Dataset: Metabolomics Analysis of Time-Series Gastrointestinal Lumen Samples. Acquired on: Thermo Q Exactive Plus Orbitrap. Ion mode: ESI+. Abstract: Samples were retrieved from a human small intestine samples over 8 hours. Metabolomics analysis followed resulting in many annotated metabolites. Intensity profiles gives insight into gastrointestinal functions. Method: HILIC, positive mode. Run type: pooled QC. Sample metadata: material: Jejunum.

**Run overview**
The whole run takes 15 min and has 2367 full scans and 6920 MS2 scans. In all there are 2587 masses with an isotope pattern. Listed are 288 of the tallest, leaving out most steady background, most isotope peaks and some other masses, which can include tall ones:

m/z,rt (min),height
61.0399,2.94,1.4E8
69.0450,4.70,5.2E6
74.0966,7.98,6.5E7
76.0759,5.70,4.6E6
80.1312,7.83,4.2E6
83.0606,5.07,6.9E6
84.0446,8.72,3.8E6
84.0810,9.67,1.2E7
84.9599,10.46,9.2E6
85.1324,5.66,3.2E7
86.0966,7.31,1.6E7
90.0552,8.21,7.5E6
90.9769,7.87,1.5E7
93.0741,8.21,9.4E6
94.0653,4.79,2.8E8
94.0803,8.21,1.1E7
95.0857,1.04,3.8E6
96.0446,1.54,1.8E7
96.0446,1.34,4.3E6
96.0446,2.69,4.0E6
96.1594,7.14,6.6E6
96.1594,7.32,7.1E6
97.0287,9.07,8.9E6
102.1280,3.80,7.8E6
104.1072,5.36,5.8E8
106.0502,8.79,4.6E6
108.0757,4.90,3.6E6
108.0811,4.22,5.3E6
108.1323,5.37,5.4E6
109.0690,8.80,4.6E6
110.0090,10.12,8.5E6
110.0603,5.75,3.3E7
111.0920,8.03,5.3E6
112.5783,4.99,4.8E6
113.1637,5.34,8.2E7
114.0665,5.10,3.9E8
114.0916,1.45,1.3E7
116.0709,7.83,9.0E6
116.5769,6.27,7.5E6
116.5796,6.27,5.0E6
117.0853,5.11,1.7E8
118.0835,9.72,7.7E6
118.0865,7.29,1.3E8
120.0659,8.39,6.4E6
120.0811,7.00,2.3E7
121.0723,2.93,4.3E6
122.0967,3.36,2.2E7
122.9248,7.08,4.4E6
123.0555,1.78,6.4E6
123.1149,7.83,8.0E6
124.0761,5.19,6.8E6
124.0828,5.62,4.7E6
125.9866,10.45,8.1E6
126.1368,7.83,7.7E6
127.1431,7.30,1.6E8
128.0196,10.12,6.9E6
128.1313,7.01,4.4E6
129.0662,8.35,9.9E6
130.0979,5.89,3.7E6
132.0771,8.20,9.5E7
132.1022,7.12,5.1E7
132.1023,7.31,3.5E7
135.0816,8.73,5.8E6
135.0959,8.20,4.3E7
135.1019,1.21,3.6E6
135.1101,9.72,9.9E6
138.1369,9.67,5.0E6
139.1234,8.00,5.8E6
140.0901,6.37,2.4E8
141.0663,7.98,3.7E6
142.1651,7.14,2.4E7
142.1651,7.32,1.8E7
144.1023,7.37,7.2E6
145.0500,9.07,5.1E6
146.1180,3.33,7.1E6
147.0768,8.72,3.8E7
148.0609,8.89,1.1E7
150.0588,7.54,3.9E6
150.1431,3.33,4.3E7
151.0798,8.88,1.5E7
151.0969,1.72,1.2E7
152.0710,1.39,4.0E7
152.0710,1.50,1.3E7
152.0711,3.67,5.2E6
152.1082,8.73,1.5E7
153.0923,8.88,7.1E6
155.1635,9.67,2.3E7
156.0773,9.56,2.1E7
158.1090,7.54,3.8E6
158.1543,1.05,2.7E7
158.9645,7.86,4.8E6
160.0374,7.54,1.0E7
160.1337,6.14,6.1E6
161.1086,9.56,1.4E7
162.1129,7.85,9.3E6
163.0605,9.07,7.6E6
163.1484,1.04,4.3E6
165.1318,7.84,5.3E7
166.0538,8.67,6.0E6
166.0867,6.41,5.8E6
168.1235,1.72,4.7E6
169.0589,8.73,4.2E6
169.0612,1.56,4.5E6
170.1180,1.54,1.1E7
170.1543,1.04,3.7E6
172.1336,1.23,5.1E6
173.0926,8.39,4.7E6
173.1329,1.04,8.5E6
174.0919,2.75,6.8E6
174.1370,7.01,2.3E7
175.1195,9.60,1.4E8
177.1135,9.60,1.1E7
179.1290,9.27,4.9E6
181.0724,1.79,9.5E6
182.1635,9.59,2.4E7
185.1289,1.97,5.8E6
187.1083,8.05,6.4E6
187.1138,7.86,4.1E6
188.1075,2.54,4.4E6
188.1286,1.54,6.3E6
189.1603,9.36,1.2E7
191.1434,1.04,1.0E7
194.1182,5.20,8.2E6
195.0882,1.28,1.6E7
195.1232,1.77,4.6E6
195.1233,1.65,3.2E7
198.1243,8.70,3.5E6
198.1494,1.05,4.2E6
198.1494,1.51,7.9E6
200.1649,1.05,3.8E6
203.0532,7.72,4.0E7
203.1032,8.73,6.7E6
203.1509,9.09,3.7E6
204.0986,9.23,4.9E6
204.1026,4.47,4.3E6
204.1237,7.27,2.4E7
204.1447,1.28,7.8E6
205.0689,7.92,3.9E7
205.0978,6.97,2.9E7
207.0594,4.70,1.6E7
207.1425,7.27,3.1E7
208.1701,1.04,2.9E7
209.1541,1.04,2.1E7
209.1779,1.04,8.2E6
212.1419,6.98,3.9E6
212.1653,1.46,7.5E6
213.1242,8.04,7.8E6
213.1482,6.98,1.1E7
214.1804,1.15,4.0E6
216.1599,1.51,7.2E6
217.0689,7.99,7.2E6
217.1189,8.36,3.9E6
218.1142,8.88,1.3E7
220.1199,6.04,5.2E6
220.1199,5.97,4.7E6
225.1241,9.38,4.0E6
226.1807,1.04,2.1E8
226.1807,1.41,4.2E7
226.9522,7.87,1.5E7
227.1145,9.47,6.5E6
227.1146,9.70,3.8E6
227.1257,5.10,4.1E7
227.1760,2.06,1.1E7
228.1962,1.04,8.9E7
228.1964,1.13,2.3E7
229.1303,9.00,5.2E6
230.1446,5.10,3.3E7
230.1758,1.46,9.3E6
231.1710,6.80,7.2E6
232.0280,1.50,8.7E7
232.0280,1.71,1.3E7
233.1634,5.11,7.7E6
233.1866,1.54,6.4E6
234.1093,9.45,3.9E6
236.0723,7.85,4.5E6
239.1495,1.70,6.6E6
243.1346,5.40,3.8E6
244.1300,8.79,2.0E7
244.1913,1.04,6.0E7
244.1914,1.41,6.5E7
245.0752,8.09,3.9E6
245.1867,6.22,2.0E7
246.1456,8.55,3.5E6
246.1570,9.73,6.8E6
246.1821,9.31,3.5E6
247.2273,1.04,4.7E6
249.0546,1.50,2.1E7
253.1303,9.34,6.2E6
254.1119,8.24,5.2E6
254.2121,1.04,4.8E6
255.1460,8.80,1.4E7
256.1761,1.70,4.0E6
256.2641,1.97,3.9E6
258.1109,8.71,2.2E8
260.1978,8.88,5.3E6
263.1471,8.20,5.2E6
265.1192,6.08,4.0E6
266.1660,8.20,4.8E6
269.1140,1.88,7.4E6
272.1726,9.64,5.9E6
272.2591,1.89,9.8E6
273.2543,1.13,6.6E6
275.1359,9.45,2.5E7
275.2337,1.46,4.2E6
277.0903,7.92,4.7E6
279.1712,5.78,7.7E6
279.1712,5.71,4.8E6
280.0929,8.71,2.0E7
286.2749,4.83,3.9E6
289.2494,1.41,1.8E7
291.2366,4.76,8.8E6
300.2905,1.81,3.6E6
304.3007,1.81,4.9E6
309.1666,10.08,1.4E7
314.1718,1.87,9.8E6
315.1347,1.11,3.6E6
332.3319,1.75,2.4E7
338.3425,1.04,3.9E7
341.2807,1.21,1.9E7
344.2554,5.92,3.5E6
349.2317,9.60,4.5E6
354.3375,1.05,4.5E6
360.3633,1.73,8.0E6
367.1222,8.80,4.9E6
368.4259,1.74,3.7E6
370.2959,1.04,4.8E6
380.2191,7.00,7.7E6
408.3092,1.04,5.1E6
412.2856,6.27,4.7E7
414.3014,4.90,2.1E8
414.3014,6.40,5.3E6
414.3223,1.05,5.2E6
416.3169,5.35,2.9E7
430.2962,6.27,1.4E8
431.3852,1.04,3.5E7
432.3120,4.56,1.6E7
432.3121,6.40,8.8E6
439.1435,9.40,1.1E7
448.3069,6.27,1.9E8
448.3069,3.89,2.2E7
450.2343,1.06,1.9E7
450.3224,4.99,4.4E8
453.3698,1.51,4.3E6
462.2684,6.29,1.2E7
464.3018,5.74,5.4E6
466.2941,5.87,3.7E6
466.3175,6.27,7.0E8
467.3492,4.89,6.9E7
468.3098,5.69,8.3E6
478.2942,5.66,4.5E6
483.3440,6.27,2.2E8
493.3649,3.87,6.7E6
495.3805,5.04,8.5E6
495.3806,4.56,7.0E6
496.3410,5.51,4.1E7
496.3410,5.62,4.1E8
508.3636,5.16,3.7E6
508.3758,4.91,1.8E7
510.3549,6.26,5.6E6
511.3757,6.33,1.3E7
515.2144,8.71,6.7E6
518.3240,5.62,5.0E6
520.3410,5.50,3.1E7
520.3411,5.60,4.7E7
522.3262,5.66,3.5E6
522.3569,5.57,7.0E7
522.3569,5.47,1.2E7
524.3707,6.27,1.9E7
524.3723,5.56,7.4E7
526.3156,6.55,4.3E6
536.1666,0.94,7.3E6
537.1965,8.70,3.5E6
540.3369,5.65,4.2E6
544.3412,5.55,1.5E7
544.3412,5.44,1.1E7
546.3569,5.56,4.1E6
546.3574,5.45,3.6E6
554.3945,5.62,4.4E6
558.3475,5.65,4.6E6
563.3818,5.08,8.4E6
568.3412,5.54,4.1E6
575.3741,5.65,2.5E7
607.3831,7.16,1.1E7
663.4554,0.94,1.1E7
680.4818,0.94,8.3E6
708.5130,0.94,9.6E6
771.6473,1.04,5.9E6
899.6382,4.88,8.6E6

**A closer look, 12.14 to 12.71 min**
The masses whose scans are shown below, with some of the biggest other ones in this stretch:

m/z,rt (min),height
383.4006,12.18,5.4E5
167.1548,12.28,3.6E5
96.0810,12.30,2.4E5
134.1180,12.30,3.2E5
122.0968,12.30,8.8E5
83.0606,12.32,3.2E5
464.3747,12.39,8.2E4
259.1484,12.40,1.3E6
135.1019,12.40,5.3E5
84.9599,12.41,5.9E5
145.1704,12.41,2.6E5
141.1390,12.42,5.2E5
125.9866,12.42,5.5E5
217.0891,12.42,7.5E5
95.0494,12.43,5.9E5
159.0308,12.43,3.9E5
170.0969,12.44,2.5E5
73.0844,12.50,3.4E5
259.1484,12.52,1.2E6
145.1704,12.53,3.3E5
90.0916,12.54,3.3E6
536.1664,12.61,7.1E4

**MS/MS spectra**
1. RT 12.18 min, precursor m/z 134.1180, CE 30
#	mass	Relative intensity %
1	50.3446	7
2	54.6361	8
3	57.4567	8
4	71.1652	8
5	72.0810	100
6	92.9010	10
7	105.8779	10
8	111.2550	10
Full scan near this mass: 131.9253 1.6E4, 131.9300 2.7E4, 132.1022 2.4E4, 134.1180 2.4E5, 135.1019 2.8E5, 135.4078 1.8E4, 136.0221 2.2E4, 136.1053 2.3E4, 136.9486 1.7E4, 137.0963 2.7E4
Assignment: Likely formula C6H15NO2 ([M+H]+, ion C6H16NO2+).
Peak formulas, by exact mass:
  72.0810: C4H10N+ loss of C2H6O2
Candidates for C6H15NO2 [M+H]+, with the chance of each:
  2-(2-(Dimethylamino)ethoxy)ethanol, CN(C)CCOCCO 0.13
  none of these 0.87

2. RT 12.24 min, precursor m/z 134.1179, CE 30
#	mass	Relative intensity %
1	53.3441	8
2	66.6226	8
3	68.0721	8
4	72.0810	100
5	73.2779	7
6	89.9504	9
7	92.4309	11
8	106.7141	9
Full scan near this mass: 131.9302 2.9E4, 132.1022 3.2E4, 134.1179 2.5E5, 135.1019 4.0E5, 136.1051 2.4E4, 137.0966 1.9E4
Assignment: Likely formula C6H15NO2 ([M+H]+, ion C6H16NO2+).
Peak formulas, by exact mass:
  72.0810: C4H10N+ loss of C2H6O2

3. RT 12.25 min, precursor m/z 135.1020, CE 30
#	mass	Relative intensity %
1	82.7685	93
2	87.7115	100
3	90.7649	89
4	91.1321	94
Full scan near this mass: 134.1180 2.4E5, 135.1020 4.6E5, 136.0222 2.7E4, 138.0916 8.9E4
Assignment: The ion is C6H15O3+. A better scan would help confirm this. Some main peaks are unassigned, so the spectrum may be mixed.

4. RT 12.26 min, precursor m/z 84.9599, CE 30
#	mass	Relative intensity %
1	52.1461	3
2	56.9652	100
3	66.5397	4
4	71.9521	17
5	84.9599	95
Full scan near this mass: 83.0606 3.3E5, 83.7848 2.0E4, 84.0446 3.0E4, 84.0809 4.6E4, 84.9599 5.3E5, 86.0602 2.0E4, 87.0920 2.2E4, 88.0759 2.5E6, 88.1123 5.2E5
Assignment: Likely inorganic or metal-containing ion.

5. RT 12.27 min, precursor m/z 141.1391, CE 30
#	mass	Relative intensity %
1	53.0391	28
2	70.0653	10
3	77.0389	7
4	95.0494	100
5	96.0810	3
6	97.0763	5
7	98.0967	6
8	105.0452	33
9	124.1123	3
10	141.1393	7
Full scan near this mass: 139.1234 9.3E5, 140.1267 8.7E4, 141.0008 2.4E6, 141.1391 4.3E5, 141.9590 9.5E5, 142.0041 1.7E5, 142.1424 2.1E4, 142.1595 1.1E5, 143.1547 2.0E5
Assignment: Likely formula C8H16N2 ([M+H]+, ion C8H17N2+). Some main peaks are unassigned, so the spectrum may be mixed. The spectrum may be mixed.

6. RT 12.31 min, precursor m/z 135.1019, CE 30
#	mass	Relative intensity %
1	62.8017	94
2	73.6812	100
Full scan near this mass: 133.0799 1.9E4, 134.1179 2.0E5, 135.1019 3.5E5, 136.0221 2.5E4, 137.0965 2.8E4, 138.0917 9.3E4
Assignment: The ion is C6H15O3+. A better scan would help confirm this. Some main peaks are unassigned, so the spectrum may be mixed.

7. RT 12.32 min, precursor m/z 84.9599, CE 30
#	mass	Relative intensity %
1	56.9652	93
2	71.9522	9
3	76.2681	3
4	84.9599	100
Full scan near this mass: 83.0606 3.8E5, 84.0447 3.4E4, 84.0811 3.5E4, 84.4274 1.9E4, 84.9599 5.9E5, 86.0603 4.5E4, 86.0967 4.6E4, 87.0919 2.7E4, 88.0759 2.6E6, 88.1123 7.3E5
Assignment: Likely inorganic or metal-containing ion. A better scan would help confirm this.

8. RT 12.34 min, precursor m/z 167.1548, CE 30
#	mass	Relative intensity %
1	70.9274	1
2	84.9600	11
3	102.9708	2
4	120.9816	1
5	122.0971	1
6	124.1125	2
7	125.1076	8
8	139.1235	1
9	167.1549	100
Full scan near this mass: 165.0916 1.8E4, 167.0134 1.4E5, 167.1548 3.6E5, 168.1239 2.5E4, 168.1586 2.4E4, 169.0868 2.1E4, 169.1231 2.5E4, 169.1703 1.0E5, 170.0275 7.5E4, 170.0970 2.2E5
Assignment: The ion is C10H19N2+. A better scan would help confirm this.

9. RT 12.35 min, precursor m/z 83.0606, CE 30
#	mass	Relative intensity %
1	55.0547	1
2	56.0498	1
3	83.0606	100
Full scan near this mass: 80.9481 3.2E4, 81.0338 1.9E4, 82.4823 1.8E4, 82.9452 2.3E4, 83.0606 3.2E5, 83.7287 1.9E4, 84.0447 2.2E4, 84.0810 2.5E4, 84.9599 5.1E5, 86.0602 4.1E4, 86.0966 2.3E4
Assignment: Likely formula C4H6N2 ([M+H]+, ion C4H7N2+).
Peak formulas, by exact mass:
  56.0498: C3H6N+ loss of HCN
  83.0606: precursor
Candidates for C4H6N2 [M+H]+, with the chance of each:
  Fomepizole, Cc1cn[nH]c1 0.35
  4-methylimidazole, Cc1cnc[nH]1 0.05
  N-methylpyrazole, Cn1cccn1 0.04
  5-methyl-1H-pyrazole, Cc1ccn[nH]1 0.03
  1-Methylimidazole, Cn1ccnc1 0.03
  none of these 0.50

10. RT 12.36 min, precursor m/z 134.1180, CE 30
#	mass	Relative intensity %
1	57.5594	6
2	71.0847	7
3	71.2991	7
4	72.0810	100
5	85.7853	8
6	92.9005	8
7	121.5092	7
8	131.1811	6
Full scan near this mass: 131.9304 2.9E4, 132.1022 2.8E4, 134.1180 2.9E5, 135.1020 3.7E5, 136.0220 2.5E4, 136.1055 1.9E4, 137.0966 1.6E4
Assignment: Likely formula C6H15NO2 ([M+H]+, ion C6H16NO2+).
Peak formulas, by exact mass:
  72.0810: C4H10N+ loss of C2H6O2

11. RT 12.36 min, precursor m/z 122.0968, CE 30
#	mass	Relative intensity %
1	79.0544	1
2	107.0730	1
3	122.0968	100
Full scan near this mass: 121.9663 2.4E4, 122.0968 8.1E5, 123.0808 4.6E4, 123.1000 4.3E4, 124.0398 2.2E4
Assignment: Likely formula C8H11N ([M+H]+, ion C8H12N+). A better scan would help confirm this.
Peak formulas, by exact mass:
  79.0544: C6H7+ loss of C2H5N
  107.0730: C7H9N+•
  122.0968: precursor
Candidates for C8H11N [M+H]+, with the chance of each:
  2,4,6-Trimethylpyridine, Cc1cc(C)nc(C)c1 0.35
  none of these 0.65

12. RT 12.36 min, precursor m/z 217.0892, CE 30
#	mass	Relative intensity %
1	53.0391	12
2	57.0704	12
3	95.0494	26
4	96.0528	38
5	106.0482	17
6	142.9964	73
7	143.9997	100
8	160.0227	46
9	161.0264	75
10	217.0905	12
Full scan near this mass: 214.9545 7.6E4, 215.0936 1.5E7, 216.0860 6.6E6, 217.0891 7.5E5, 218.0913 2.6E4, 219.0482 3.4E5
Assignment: Reads as magnesium adduct ion (MgC4H16N3O4Na+).

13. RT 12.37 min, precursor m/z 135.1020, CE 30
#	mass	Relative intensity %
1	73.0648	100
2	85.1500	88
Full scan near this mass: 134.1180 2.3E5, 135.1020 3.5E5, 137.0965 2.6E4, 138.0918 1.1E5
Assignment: Likely formula C6H14O3 ([M+H]+, ion C6H15O3+). A better scan would help confirm this.
Peak formulas, by exact mass:
  73.0648: C4H9O+ loss of C2H6O2
Candidates for C6H14O3 [M+H]+, with the chance of each:
  2-(2-Ethoxyethoxy)ethanol, CCOCCOCCO 0.37
  none of these 0.63

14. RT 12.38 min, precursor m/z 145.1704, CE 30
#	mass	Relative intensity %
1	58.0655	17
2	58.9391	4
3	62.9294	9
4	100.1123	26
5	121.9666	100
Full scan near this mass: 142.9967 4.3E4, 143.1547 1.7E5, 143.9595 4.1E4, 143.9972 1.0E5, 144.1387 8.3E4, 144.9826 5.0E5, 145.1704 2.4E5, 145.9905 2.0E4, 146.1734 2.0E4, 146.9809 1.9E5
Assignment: Ion formula probably C8H21N2+. Some main peaks are unassigned, so the spectrum may be mixed. The spectrum may be mixed.

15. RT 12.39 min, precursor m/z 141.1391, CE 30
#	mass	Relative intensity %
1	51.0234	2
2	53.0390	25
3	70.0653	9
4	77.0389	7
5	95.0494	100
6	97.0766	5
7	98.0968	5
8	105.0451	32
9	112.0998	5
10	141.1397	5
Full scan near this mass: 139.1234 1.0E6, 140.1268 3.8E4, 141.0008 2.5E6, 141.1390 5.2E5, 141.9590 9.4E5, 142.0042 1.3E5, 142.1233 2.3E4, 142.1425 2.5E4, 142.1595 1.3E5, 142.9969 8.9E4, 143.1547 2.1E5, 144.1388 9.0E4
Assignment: Likely formula C8H16N2 ([M+H]+, ion C8H17N2+). Some main peaks are unassigned, so the spectrum may be mixed. The spectrum may be mixed.

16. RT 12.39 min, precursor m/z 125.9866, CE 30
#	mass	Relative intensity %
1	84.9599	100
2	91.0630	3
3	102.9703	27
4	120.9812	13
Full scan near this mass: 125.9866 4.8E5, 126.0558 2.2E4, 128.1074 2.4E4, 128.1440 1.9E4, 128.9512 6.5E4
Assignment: Reads as calcium adduct ion (CaC3H4NO2+).

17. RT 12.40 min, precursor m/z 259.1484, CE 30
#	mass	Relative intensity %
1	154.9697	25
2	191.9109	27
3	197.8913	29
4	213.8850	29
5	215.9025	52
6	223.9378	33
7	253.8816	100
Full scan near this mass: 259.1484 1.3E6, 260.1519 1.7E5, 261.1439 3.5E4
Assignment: Likely inorganic or metal-containing ion. A better scan would help confirm this.

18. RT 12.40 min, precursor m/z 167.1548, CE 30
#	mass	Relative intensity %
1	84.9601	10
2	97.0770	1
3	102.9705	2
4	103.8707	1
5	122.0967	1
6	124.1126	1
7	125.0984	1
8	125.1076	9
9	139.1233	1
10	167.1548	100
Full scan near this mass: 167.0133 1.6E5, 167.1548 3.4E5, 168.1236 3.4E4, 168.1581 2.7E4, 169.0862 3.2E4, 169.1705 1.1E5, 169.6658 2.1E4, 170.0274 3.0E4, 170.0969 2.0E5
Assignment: The ion is C10H19N2+.

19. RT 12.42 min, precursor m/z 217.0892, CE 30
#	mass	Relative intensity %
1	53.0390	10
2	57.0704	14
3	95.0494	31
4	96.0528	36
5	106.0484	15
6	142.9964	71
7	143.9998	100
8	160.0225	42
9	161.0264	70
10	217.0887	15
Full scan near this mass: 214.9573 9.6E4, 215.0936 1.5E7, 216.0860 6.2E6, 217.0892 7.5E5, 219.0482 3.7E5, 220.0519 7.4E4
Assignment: Reads as magnesium adduct ion (MgC4H16N3O4Na+).

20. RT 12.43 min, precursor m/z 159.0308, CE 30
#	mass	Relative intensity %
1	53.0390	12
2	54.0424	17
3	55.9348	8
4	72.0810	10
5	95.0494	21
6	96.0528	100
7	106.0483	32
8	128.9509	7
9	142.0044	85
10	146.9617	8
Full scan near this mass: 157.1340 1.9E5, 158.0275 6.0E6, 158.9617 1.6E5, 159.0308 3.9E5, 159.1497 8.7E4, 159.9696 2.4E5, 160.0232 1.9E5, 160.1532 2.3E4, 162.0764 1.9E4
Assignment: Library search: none. No confident formula. Losses from the precursor: NH3 to 142.0044. Small ions: 95.0494 C6H7O+, 53.0390 C4H5+.

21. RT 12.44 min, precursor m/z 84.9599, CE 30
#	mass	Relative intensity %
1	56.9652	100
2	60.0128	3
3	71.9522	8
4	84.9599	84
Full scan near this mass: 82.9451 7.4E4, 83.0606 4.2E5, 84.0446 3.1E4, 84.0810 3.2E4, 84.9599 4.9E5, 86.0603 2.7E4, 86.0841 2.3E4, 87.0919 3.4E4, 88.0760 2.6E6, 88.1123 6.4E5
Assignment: Likely inorganic or metal-containing ion. A better scan would help confirm this.

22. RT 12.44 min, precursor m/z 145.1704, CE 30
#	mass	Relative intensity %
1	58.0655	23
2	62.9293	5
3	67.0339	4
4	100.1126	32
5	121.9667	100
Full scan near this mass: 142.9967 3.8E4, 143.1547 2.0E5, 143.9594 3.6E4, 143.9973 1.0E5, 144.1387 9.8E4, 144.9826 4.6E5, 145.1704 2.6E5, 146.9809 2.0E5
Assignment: Ion formula probably C8H21N2+. Some main peaks are unassigned, so the spectrum may be mixed. The spectrum may be mixed.

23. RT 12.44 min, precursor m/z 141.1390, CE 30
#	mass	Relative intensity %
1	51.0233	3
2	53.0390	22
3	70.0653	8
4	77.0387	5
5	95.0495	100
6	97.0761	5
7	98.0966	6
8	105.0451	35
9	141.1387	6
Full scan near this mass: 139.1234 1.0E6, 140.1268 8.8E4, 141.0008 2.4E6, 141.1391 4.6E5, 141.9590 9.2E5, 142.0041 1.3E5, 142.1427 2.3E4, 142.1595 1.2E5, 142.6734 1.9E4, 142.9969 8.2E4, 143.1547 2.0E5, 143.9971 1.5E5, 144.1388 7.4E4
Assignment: Likely formula C8H16N2 ([M+H]+, ion C8H17N2+). Some main peaks are unassigned, so the spectrum may be mixed. The spectrum may be mixed.

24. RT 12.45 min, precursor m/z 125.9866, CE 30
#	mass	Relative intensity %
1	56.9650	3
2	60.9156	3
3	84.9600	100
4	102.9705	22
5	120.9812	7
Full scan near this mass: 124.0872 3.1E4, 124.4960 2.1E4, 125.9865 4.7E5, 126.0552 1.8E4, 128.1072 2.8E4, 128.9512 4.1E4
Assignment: Reads as calcium adduct ion (CaC3H4NO2+).

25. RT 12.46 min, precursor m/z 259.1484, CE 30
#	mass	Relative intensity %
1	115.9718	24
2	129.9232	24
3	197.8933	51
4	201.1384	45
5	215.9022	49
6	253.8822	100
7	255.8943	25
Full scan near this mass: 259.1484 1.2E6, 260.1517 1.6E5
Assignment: Likely inorganic or metal-containing ion. A better scan would help confirm this.

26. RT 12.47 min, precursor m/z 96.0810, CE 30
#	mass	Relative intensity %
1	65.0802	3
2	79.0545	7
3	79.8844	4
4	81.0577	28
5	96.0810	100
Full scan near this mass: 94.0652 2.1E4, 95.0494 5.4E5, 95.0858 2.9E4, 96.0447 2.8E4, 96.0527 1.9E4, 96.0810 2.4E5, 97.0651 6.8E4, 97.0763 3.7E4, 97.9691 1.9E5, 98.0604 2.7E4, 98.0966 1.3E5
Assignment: Likely formula C6H9N ([M+H]+, ion C6H10N+).
Peak formulas, by exact mass:
  79.0545: C6H7+ loss of NH3
  96.0810: precursor
Candidates for C6H9N [M+H]+, with the chance of each:
  2,5-Dimethyl-1H-pyrrole, Cc1ccc(C)[nH]1 0.21
  2,4-dimethyl-1H-pyrrole, Cc1c[nH]c(C)c1 0.08
  2,3-dimethyl-1H-pyrrole, Cc1cc[nH]c1C 0.03
  none of these 0.68

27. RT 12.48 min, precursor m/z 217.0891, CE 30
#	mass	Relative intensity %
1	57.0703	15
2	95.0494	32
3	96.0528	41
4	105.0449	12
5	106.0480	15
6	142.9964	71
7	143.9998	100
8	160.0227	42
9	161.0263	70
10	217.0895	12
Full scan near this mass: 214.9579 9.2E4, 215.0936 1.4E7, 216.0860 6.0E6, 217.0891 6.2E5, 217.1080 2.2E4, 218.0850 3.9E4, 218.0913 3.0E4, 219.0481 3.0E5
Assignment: Reads as magnesium adduct ion (MgC4H16N3O4Na+).

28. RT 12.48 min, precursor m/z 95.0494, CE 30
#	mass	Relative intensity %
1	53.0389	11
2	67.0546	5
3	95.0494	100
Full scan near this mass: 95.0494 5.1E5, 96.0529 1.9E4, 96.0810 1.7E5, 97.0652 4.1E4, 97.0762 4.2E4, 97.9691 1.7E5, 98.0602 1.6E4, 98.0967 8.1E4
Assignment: Likely formula C6H6O ([M+H]+, ion C6H7O+).
Peak formulas, by exact mass:
  53.0389: C4H5+ loss of C2H2O
  67.0546: C5H7+ loss of CO
  95.0494: precursor
Candidates for C6H6O [M+H]+, with the chance of each:
  Phenol, Oc1ccccc1 0.41
  bicyclo[2.2.0]hex-5-en-2-one, O=C1CC2C=CC12 0.04
  none of these 0.55

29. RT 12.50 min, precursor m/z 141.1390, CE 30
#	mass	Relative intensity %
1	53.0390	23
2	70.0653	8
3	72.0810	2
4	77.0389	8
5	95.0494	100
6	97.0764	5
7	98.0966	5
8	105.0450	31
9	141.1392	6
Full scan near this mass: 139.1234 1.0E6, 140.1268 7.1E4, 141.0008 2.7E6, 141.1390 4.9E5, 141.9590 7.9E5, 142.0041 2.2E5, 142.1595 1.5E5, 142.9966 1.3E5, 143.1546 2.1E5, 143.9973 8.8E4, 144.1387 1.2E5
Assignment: Likely formula C8H16N2 ([M+H]+, ion C8H17N2+). Some main peaks are unassigned, so the spectrum may be mixed. The spectrum may be mixed.

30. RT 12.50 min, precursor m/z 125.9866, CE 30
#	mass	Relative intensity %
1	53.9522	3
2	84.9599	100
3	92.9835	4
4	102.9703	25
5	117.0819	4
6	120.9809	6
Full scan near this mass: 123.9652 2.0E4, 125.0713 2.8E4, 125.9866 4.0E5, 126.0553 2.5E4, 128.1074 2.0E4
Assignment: Reads as calcium adduct ion (CaC3H4NO2+).

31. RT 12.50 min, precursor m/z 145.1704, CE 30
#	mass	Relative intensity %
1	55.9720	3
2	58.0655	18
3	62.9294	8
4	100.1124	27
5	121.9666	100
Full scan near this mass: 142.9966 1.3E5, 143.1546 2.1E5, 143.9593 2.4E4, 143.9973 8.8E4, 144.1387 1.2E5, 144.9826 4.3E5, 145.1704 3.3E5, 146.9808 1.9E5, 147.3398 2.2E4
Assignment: Ion formula probably C8H21N2+. Some main peaks are unassigned, so the spectrum may be mixed. The spectrum may be mixed.

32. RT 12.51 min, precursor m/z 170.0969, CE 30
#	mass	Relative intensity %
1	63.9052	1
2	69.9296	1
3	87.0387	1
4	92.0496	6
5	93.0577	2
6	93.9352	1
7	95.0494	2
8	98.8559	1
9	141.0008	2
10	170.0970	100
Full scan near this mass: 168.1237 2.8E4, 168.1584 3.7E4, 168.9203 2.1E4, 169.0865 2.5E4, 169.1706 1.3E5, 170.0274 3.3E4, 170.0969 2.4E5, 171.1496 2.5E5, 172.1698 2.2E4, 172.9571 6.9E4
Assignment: The ion is C12H12N+.

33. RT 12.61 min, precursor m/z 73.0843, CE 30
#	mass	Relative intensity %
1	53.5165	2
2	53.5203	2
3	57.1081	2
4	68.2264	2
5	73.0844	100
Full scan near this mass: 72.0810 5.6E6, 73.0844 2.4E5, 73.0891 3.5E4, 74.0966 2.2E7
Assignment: The ion is C4H10N+. The selected precursor is its M+1 isotope peak.

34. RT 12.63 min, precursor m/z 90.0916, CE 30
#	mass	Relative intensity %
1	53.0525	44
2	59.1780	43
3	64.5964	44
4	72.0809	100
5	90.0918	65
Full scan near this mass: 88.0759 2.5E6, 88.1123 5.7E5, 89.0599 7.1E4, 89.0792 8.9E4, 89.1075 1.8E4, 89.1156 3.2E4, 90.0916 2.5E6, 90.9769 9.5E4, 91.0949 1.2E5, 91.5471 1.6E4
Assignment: Likely formula C4H11NO ([M+H]+, ion C4H12NO+).

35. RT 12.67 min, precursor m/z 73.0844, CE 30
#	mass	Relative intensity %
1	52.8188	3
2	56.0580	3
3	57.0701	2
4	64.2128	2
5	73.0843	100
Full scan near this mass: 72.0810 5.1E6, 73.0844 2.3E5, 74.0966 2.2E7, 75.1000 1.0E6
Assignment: The ion is C4H10N+. The selected precursor is its M+1 isotope peak.

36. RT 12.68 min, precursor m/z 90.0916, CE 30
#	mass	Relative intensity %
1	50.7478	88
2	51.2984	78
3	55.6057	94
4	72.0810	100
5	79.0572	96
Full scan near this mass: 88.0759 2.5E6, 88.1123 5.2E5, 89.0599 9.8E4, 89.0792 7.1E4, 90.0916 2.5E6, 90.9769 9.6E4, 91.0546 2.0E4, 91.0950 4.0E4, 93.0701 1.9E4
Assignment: The ion is C4H12NO+. A better scan would help confirm this. Some main peaks are unassigned, so the spectrum may be mixed.

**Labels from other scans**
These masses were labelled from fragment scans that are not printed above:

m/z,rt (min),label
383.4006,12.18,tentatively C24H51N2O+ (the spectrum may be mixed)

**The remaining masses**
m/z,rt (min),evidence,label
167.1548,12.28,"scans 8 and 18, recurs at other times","probably C10H19N2+ (perhaps background, or a peak's tail)"
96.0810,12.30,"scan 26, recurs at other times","probably C6H9N [M+H]+ (perhaps background, or a peak's tail)"
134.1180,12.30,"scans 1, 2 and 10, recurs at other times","probably C6H15NO2 [M+H]+ (perhaps background, or a peak's tail)"
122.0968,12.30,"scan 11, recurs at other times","probably C8H11N [M+H]+ (perhaps background, or a peak's tail)"
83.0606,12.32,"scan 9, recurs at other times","probably C4H6N2 [M+H]+ (perhaps background, or a peak's tail)"
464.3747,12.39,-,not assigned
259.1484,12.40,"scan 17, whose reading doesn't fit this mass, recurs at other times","not assigned (perhaps background, or a peak's tail)"
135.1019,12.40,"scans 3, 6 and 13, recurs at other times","probably C6H14O3 [M+H]+ (perhaps background, or a peak's tail)"
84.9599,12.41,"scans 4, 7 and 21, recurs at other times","probably an inorganic or metal-containing ion (perhaps background, or a peak's tail)"
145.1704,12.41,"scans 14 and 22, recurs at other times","tentatively C8H21N2+ (the spectrum may be mixed) (perhaps background, or a peak's tail)"
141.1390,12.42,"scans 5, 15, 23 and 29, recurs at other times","probably C8H16N2 [M+H]+ (the spectrum may be mixed) (perhaps background, or a peak's tail)"
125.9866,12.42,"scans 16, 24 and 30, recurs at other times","probably a calcium adduct ion (perhaps background, or a peak's tail)"
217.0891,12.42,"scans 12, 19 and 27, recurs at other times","probably a magnesium adduct ion (perhaps background, or a peak's tail)"
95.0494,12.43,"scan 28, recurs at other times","probably C6H6O [M+H]+ (perhaps background, or a peak's tail)"
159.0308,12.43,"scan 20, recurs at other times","not assigned (perhaps background, or a peak's tail)"
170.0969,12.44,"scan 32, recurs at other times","probably C12H12N+ (perhaps background, or a peak's tail)"
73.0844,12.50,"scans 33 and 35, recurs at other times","perhaps an isotope peak of C4H10N+ (perhaps background, or a peak's tail)"
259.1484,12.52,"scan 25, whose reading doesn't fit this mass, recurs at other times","not assigned (perhaps background, or a peak's tail)"
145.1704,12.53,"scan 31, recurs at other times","tentatively C8H21N2+ (the spectrum may be mixed) (perhaps background, or a peak's tail)"
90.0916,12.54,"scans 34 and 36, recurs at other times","probably C4H11NO [M+H]+ (perhaps background, or a peak's tail)"
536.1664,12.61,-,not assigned